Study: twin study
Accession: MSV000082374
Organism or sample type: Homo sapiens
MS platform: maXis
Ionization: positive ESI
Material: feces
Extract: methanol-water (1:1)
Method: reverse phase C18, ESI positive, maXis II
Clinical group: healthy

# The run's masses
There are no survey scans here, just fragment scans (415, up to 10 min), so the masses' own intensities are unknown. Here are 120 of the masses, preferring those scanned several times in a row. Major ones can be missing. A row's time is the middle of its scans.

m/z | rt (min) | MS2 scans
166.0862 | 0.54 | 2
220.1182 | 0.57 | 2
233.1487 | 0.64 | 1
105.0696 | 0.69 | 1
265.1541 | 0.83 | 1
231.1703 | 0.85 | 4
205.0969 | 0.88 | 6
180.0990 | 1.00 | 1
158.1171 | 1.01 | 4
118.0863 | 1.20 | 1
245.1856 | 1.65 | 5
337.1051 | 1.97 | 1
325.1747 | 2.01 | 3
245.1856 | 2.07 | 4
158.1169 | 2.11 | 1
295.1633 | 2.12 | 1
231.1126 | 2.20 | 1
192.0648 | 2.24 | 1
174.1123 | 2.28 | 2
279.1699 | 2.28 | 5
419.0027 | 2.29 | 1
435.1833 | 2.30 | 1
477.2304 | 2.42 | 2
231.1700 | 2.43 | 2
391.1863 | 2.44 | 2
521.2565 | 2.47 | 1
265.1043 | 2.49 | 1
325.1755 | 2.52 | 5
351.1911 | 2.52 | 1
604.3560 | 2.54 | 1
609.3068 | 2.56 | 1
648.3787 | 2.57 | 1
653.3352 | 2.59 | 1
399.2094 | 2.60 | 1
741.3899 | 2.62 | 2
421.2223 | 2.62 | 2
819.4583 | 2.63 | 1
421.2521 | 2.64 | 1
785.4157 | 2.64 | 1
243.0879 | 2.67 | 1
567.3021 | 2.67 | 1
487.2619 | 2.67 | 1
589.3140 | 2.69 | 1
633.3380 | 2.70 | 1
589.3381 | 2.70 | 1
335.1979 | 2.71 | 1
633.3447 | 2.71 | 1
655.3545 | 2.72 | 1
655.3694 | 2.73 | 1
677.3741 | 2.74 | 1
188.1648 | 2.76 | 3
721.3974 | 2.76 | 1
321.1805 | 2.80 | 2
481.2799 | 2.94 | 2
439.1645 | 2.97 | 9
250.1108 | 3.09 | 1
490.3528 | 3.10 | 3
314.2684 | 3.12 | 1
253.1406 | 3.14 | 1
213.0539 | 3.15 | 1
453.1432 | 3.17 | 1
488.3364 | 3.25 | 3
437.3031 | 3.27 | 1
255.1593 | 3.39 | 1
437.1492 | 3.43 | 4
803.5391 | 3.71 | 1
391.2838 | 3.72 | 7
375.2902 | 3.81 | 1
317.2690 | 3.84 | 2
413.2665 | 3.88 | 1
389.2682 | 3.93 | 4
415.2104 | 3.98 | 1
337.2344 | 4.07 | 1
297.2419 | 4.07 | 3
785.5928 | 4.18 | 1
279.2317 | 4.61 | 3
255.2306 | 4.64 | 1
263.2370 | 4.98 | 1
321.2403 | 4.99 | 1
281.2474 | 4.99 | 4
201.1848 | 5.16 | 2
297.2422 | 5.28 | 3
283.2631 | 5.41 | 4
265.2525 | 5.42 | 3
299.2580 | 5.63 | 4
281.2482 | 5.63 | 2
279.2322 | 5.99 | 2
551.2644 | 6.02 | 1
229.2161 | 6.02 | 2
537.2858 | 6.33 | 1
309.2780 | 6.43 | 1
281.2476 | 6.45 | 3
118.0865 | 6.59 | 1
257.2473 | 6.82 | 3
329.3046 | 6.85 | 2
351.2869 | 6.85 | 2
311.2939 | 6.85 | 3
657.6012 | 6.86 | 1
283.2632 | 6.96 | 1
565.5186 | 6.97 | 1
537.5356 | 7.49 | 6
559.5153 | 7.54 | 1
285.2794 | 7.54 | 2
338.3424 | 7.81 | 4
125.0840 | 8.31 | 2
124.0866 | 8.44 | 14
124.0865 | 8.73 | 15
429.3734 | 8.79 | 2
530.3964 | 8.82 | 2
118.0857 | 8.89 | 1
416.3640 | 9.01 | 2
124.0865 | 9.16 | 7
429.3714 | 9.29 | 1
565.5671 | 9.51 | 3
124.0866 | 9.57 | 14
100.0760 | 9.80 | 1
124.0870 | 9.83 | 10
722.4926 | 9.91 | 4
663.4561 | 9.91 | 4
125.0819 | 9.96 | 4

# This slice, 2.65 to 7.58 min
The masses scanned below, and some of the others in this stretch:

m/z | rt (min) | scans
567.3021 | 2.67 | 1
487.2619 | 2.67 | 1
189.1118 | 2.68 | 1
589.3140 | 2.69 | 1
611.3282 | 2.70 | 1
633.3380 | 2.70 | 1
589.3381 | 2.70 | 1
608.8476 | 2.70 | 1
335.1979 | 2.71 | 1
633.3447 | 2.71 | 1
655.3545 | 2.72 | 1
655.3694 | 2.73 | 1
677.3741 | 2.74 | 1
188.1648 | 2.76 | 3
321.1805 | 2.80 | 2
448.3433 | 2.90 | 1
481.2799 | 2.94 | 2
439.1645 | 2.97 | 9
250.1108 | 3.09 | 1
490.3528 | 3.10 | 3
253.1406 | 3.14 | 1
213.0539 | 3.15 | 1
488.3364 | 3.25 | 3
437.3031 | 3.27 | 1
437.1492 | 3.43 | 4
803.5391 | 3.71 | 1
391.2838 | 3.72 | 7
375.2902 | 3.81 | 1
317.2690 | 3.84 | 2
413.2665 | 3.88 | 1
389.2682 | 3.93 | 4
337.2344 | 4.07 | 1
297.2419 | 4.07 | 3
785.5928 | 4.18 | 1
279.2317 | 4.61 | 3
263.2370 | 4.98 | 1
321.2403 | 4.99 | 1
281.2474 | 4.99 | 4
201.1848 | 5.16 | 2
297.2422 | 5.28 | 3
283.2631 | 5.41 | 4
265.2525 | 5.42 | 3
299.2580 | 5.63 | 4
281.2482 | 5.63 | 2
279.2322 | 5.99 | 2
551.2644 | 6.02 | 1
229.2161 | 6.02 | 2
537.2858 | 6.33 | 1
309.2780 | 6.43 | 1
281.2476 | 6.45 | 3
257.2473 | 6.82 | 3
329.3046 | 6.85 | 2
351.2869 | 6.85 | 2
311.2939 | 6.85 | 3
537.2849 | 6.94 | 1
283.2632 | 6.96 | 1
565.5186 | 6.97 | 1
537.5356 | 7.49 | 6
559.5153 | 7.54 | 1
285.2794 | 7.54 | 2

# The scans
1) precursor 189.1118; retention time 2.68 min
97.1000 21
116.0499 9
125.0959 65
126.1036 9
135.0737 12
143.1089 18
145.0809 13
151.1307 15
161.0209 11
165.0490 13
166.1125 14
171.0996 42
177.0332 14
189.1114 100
C9H17O4+; most likely C9H16O4 as [M+H]+. No structure assigned.

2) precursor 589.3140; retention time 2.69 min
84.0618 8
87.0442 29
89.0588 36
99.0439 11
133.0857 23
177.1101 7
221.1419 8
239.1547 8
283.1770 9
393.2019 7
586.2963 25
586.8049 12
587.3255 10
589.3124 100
By mass alone: 89.0588 C4H9O2+, 87.0442 C4H7O2+. Commonly read as 89.0588 (polyethylene glycol unit), though other structures fit.

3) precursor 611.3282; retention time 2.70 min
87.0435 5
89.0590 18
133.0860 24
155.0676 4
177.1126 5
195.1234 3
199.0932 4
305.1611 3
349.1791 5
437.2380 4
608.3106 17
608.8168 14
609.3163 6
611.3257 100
By mass alone: 133.0860 C6H13O3+, 89.0590 C4H9O2+, 87.0435 C4H7O2+. Commonly read as 133.0860 (polyethylene glycol unit), 89.0590 (polyethylene glycol unit), though other structures fit.

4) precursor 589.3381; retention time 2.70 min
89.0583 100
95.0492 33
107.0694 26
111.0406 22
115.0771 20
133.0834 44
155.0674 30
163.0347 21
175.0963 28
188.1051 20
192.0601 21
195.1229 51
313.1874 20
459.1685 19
By mass alone: 107.0694 C4H11O3+, 95.0492 C6H7O+, 89.0583 C4H9O2+. Commonly read as 89.0583 (polyethylene glycol unit), though other structures fit.

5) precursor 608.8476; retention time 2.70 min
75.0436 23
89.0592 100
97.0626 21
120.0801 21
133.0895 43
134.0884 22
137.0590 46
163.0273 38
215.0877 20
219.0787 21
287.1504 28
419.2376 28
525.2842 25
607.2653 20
By mass alone: 120.0801 C8H10N+, 89.0592 C4H9O2+, 75.0436 C3H7O2+. Commonly read as 120.0801 (phenylalanine immonium), 89.0592 (polyethylene glycol unit), though other structures fit.

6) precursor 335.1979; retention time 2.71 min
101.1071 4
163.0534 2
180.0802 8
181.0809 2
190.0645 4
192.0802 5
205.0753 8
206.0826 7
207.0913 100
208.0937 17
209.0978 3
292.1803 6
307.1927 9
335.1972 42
[M+H]+ of C19H22N6, probably CN1CCN(Cc2ccc(-c3ccccc3-c3nn[nH]n3)cc2)CC1. Class: Benzene and substituted derivatives.
Structure candidates for C19H22N6 [M+H]+, most likely first: CN1CCN(Cc2ccc(-c3ccccc3-c3nn[nH]n3)cc2)CC1 0.74; CCCCC(N)=NCc1ccc(-c2ccccc2-c2nn[nH]n2)cc1 0.03; none of these 0.23
Peak formulas, by exact mass: 101.1071: C5H13N2+ (piece *N1CCN(C)CC1); 180.0802: C13H10N+ loss of C6H13N5; 190.0645: C14H8N+ loss of C5H15N5; 192.0802: C14H10N+ loss of C5H13N5; 205.0753: C14H9N2+ loss of C5H14N4; 207.0913: C14H11N2+ loss of C5H12N4; 335.1972: precursor

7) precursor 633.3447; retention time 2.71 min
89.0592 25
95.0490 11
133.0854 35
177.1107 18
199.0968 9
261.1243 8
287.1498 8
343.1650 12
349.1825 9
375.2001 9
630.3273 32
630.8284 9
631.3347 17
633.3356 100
By mass alone: 89.0592 C4H9O2+. Commonly read as 89.0592 (polyethylene glycol unit), though other structures fit.

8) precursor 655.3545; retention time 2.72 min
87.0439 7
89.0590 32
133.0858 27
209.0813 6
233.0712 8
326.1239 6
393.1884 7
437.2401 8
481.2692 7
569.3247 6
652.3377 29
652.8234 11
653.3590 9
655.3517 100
By mass alone: 133.0858 C6H13O3+, 89.0590 C4H9O2+, 87.0439 C4H7O2+. Commonly read as 133.0858 (polyethylene glycol unit), 89.0590 (polyethylene glycol unit), though other structures fit.

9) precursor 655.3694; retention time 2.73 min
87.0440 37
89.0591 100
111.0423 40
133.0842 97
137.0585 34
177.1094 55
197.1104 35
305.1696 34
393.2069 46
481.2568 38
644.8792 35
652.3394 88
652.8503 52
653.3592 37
By mass alone: 89.0591 C4H9O2+, 87.0440 C4H7O2+. Commonly read as 89.0591 (polyethylene glycol unit), though other structures fit.

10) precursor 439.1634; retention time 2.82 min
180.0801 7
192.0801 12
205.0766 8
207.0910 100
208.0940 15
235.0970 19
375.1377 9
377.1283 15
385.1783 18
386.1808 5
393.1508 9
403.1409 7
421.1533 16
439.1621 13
[M+H]+ of C22H23ClN6O2; a weak lead is CC(O)CCc1nc(Cl)c(CO)n1Cc1ccc(-c2ccccc2-c2nn[nH]n2)cc1 or something close to it. Class: Azoles.
Structure candidates for C22H23ClN6O2 [M+H]+, most likely first: CC(O)CCc1nc(Cl)c(CO)n1Cc1ccc(-c2ccccc2-c2nn[nH]n2)cc1 0.11; CCCC(O)c1nc(Cl)c(CO)n1Cc1ccc(-c2ccccc2-c2nn[nH]n2)cc1 0.06; none of these 0.83
Peak formulas, by exact mass: 180.0801: C13H10N+; 192.0801: C14H10N+; 207.0910: C14H11N2+; 235.0970: C14H11N4+; 403.1409: C22H20ClN6+ loss of 2 H2O; 421.1533: C22H22ClN6O+ loss of H2O; 439.1621: precursor

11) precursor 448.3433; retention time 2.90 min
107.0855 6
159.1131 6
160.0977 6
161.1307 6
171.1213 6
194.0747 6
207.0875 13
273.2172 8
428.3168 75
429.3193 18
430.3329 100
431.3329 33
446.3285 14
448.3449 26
The ion is C27H46NO4+. This scan alone may not settle the call.

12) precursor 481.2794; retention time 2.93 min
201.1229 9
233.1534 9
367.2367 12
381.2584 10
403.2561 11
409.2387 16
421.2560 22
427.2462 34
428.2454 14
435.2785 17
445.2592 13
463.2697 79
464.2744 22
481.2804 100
Precursor loses H2O to 463.2697, 2 H2O to 445.2592, 3 H2O to 427.2462, C2H4O2 to 421.2560. Ranked ion formulas (unconfirmed): C27H37N4O4+, score 0.17.

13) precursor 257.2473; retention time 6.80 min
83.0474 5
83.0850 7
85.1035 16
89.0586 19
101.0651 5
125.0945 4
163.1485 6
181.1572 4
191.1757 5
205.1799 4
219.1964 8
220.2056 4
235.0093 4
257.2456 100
C16H33O2+; most likely C16H32O2 as [M+H]+. No structure assigned.

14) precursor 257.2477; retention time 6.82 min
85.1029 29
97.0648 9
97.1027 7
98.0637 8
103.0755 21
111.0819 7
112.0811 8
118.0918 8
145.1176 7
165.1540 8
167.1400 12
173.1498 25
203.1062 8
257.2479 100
Tentative composition C16H33O2+.

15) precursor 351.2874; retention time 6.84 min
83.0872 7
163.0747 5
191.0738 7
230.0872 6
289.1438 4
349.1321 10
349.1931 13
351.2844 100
The ion is C20H40NaO3+. Another ion of the same compound would help confirm this.

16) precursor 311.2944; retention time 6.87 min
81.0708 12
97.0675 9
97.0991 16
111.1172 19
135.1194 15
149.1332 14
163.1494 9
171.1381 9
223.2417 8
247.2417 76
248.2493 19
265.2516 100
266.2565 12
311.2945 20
C20H39O2+; most likely C20H38O2 as [M+H]+. No structure assigned.
Peak formulas, by exact mass: 111.1172: C8H15+; 171.1381: C10H19O2+ loss of C10H20; 223.2417: C16H31+ loss of C4H8O2; 247.2417: C18H31+; 265.2516: C18H33O+ loss of C2H6O; 311.2945: precursor

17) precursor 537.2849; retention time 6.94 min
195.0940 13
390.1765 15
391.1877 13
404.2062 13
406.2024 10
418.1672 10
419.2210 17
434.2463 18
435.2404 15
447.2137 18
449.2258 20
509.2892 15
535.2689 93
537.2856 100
The ion is C33H37N4O3+. This scan alone may not settle the call.

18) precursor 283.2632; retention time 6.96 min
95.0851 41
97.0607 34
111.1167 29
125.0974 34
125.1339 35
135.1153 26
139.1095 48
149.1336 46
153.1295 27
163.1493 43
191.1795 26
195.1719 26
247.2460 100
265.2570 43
The ion is C18H35O2+. Much of the strong signal is not assigned to this ion.

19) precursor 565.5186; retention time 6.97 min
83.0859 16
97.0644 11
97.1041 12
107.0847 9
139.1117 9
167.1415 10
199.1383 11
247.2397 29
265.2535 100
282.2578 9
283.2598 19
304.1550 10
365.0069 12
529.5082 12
The ion is C36H69O4+. This scan alone may not settle the call.

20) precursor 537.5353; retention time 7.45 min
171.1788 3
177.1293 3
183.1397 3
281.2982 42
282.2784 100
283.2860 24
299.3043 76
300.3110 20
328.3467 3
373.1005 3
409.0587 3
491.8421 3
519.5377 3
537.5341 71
[M+H]+ of C34H68N2O2; a weak lead is N-[2-(hexadecanoylamino)ethyl]hexadecanamide, CCCCCCCCCCCCCCCC(=O)NCCNC(=O)CCCCCCCCCCCCCCC or something close to it. Class: Fatty Acyls.
Peak formulas, by exact mass: 282.2784: C18H36NO+; 299.3043: C18H39N2O+; 537.5341: precursor

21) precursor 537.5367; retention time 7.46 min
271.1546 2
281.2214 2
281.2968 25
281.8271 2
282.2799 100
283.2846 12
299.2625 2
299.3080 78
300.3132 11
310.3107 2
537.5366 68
The ion is C34H69N2O2+. This scan alone may not settle the call.

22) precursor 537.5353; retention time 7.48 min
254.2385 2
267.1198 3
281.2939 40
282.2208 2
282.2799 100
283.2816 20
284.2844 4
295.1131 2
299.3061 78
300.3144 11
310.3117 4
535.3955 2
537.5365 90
[M+H]+ of C34H68N2O2; a weak lead is N-[2-(hexadecanoylamino)ethyl]hexadecanamide, CCCCCCCCCCCCCCCC(=O)NCCNC(=O)CCCCCCCCCCCCCCC or something close to it. Class: Fatty Acyls.
Peak formulas, by exact mass: 281.2939: C18H37N2+; 282.2799: C18H36NO+; 299.3061: C18H39N2O+; 537.5365: precursor

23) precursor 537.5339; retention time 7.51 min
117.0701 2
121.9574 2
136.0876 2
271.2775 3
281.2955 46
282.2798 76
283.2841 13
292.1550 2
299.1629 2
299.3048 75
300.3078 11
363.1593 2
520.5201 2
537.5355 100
[M+H]+ of C34H68N2O2; a weak lead is N-[2-(hexadecanoylamino)ethyl]hexadecanamide, CCCCCCCCCCCCCCCC(=O)NCCNC(=O)CCCCCCCCCCCCCCC or something close to it.
Peak formulas, by exact mass: 281.2955: C18H37N2+; 282.2798: C18H36NO+; 299.3048: C18H39N2O+; 537.5355: precursor

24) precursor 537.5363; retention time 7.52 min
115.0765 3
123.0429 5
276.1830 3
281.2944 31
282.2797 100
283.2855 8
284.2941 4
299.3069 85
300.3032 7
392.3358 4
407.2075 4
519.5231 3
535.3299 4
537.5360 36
[M+H]+ of C34H68N2O2; a weak lead is N-[2-(hexadecanoylamino)ethyl]hexadecanamide, CCCCCCCCCCCCCCCC(=O)NCCNC(=O)CCCCCCCCCCCCCCC or something close to it. Class: Fatty Acyls.
Peak formulas, by exact mass: 123.0429: C7H7O2+; 281.2944: C18H37N2+; 282.2797: C18H36NO+; 537.5360: precursor

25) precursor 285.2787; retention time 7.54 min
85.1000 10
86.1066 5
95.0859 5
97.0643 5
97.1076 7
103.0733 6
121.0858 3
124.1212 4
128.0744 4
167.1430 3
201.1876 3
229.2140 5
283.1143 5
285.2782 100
The ion is C18H37O2+.

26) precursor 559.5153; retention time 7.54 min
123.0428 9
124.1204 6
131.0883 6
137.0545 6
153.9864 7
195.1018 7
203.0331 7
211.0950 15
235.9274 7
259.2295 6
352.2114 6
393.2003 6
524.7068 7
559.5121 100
Appears at about the same time as scan 20, and together they fit one molecule, C34H68N2O2, as [M+H]+ there and [M+Na]+ here. That would make the ion C34H68N2NaO2+.

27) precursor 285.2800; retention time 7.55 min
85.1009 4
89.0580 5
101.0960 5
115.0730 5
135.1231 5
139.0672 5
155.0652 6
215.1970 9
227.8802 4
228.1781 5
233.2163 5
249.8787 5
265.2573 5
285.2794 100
The ion is C18H37O2+. This scan alone may not settle the call.

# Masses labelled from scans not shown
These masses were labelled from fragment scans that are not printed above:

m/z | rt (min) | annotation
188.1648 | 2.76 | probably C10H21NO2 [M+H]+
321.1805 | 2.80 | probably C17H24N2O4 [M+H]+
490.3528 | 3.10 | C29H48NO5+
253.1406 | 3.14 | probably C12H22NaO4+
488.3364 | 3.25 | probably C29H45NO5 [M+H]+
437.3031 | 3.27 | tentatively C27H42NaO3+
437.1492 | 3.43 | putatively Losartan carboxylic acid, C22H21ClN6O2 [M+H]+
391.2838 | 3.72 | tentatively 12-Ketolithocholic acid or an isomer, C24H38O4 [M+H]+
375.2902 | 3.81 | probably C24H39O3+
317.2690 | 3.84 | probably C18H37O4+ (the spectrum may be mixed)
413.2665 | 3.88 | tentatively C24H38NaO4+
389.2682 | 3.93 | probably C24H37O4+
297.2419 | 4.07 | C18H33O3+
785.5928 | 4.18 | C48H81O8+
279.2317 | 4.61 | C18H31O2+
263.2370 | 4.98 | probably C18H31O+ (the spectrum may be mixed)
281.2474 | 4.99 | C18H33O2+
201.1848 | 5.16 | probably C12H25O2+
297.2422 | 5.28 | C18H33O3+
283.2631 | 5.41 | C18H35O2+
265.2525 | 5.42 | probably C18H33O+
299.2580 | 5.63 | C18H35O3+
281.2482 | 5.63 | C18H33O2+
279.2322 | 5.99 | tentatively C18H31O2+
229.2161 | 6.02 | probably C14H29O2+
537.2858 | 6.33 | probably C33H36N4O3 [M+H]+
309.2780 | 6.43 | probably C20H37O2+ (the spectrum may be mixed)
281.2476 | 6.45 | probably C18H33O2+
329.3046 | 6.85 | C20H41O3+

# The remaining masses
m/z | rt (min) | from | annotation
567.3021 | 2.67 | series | likely a PEG-type polymer or detergent, one of a series with steps of C2H4O
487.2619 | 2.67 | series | likely a PEG-type polymer or detergent, one of a series with steps of C2H4O
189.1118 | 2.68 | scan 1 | probably C9H16O4 [M+H]+
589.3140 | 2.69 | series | likely a PEG-type polymer or detergent, one of a series with steps of C2H4O
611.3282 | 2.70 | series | likely a PEG-type polymer or detergent, one of a series with steps of C2H4O
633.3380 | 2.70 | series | likely a PEG-type polymer or detergent, one of a series with steps of C2H4O
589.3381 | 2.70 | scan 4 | unknown
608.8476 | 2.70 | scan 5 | unknown
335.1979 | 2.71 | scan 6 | likely CN1CCN(Cc2ccc(-c3ccccc3-c3nn[nH]n3)cc2)CC1, C19H22N6 [M+H]+
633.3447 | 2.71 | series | likely a PEG-type polymer or detergent, one of a series with steps of C2H4O
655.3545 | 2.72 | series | likely a PEG-type polymer or detergent, one of a series with steps of C2H4O
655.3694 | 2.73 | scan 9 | unknown
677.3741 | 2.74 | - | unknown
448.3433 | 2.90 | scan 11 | probably C27H46NO4+
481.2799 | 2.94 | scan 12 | unknown
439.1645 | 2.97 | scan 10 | tentatively CC(O)CCc1nc(Cl)c(CO)n1Cc1ccc(-c2ccccc2-c2nn[nH]n2)cc1 or an isomer, C22H23ClN6O2 [M+H]+
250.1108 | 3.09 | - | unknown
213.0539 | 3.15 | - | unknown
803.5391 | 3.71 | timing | probably [2M+Na]+ of the molecule that gives 391.2838 (tentatively 12-Ketolithocholic acid or an isomer)
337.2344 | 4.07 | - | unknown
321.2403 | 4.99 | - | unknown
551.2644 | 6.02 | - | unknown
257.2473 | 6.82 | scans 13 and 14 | probably C16H32O2 [M+H]+
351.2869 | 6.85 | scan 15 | probably C20H40NaO3+
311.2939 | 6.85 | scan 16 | probably C20H38O2 [M+H]+
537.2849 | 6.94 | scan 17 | probably C33H37N4O3+
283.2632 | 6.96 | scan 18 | probably C18H35O2+ (the spectrum may be mixed)
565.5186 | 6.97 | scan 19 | probably C36H69O4+
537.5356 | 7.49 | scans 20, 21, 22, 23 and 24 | tentatively N-[2-(hexadecanoylamino)ethyl]hexadecanamide or an isomer, C34H68N2O2 [M+H]+, usually a lab contaminant
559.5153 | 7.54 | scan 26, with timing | probably [M+Na]+ of the molecule that gives 537.5356 (tentatively N-[2-(hexadecanoylamino)ethyl]hexadecanamide or an isomer), usually a lab contaminant
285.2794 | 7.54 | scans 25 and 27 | probably C18H37O2+

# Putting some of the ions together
- At 3.72 min, 2 masses probably come from one molecule, tentatively 12-Ketolithocholic acid or an isomer (C24H38O4): 391.2838 [M+H]+ and 803.5391 [2M+Na]+.
- At 7.49 min, 2 masses probably come from one molecule, tentatively N-[2-(hexadecanoylamino)ethyl]hexadecanamide or an isomer (C34H68N2O2), usually a lab contaminant: 537.5356 [M+H]+ and 559.5153 [M+Na]+.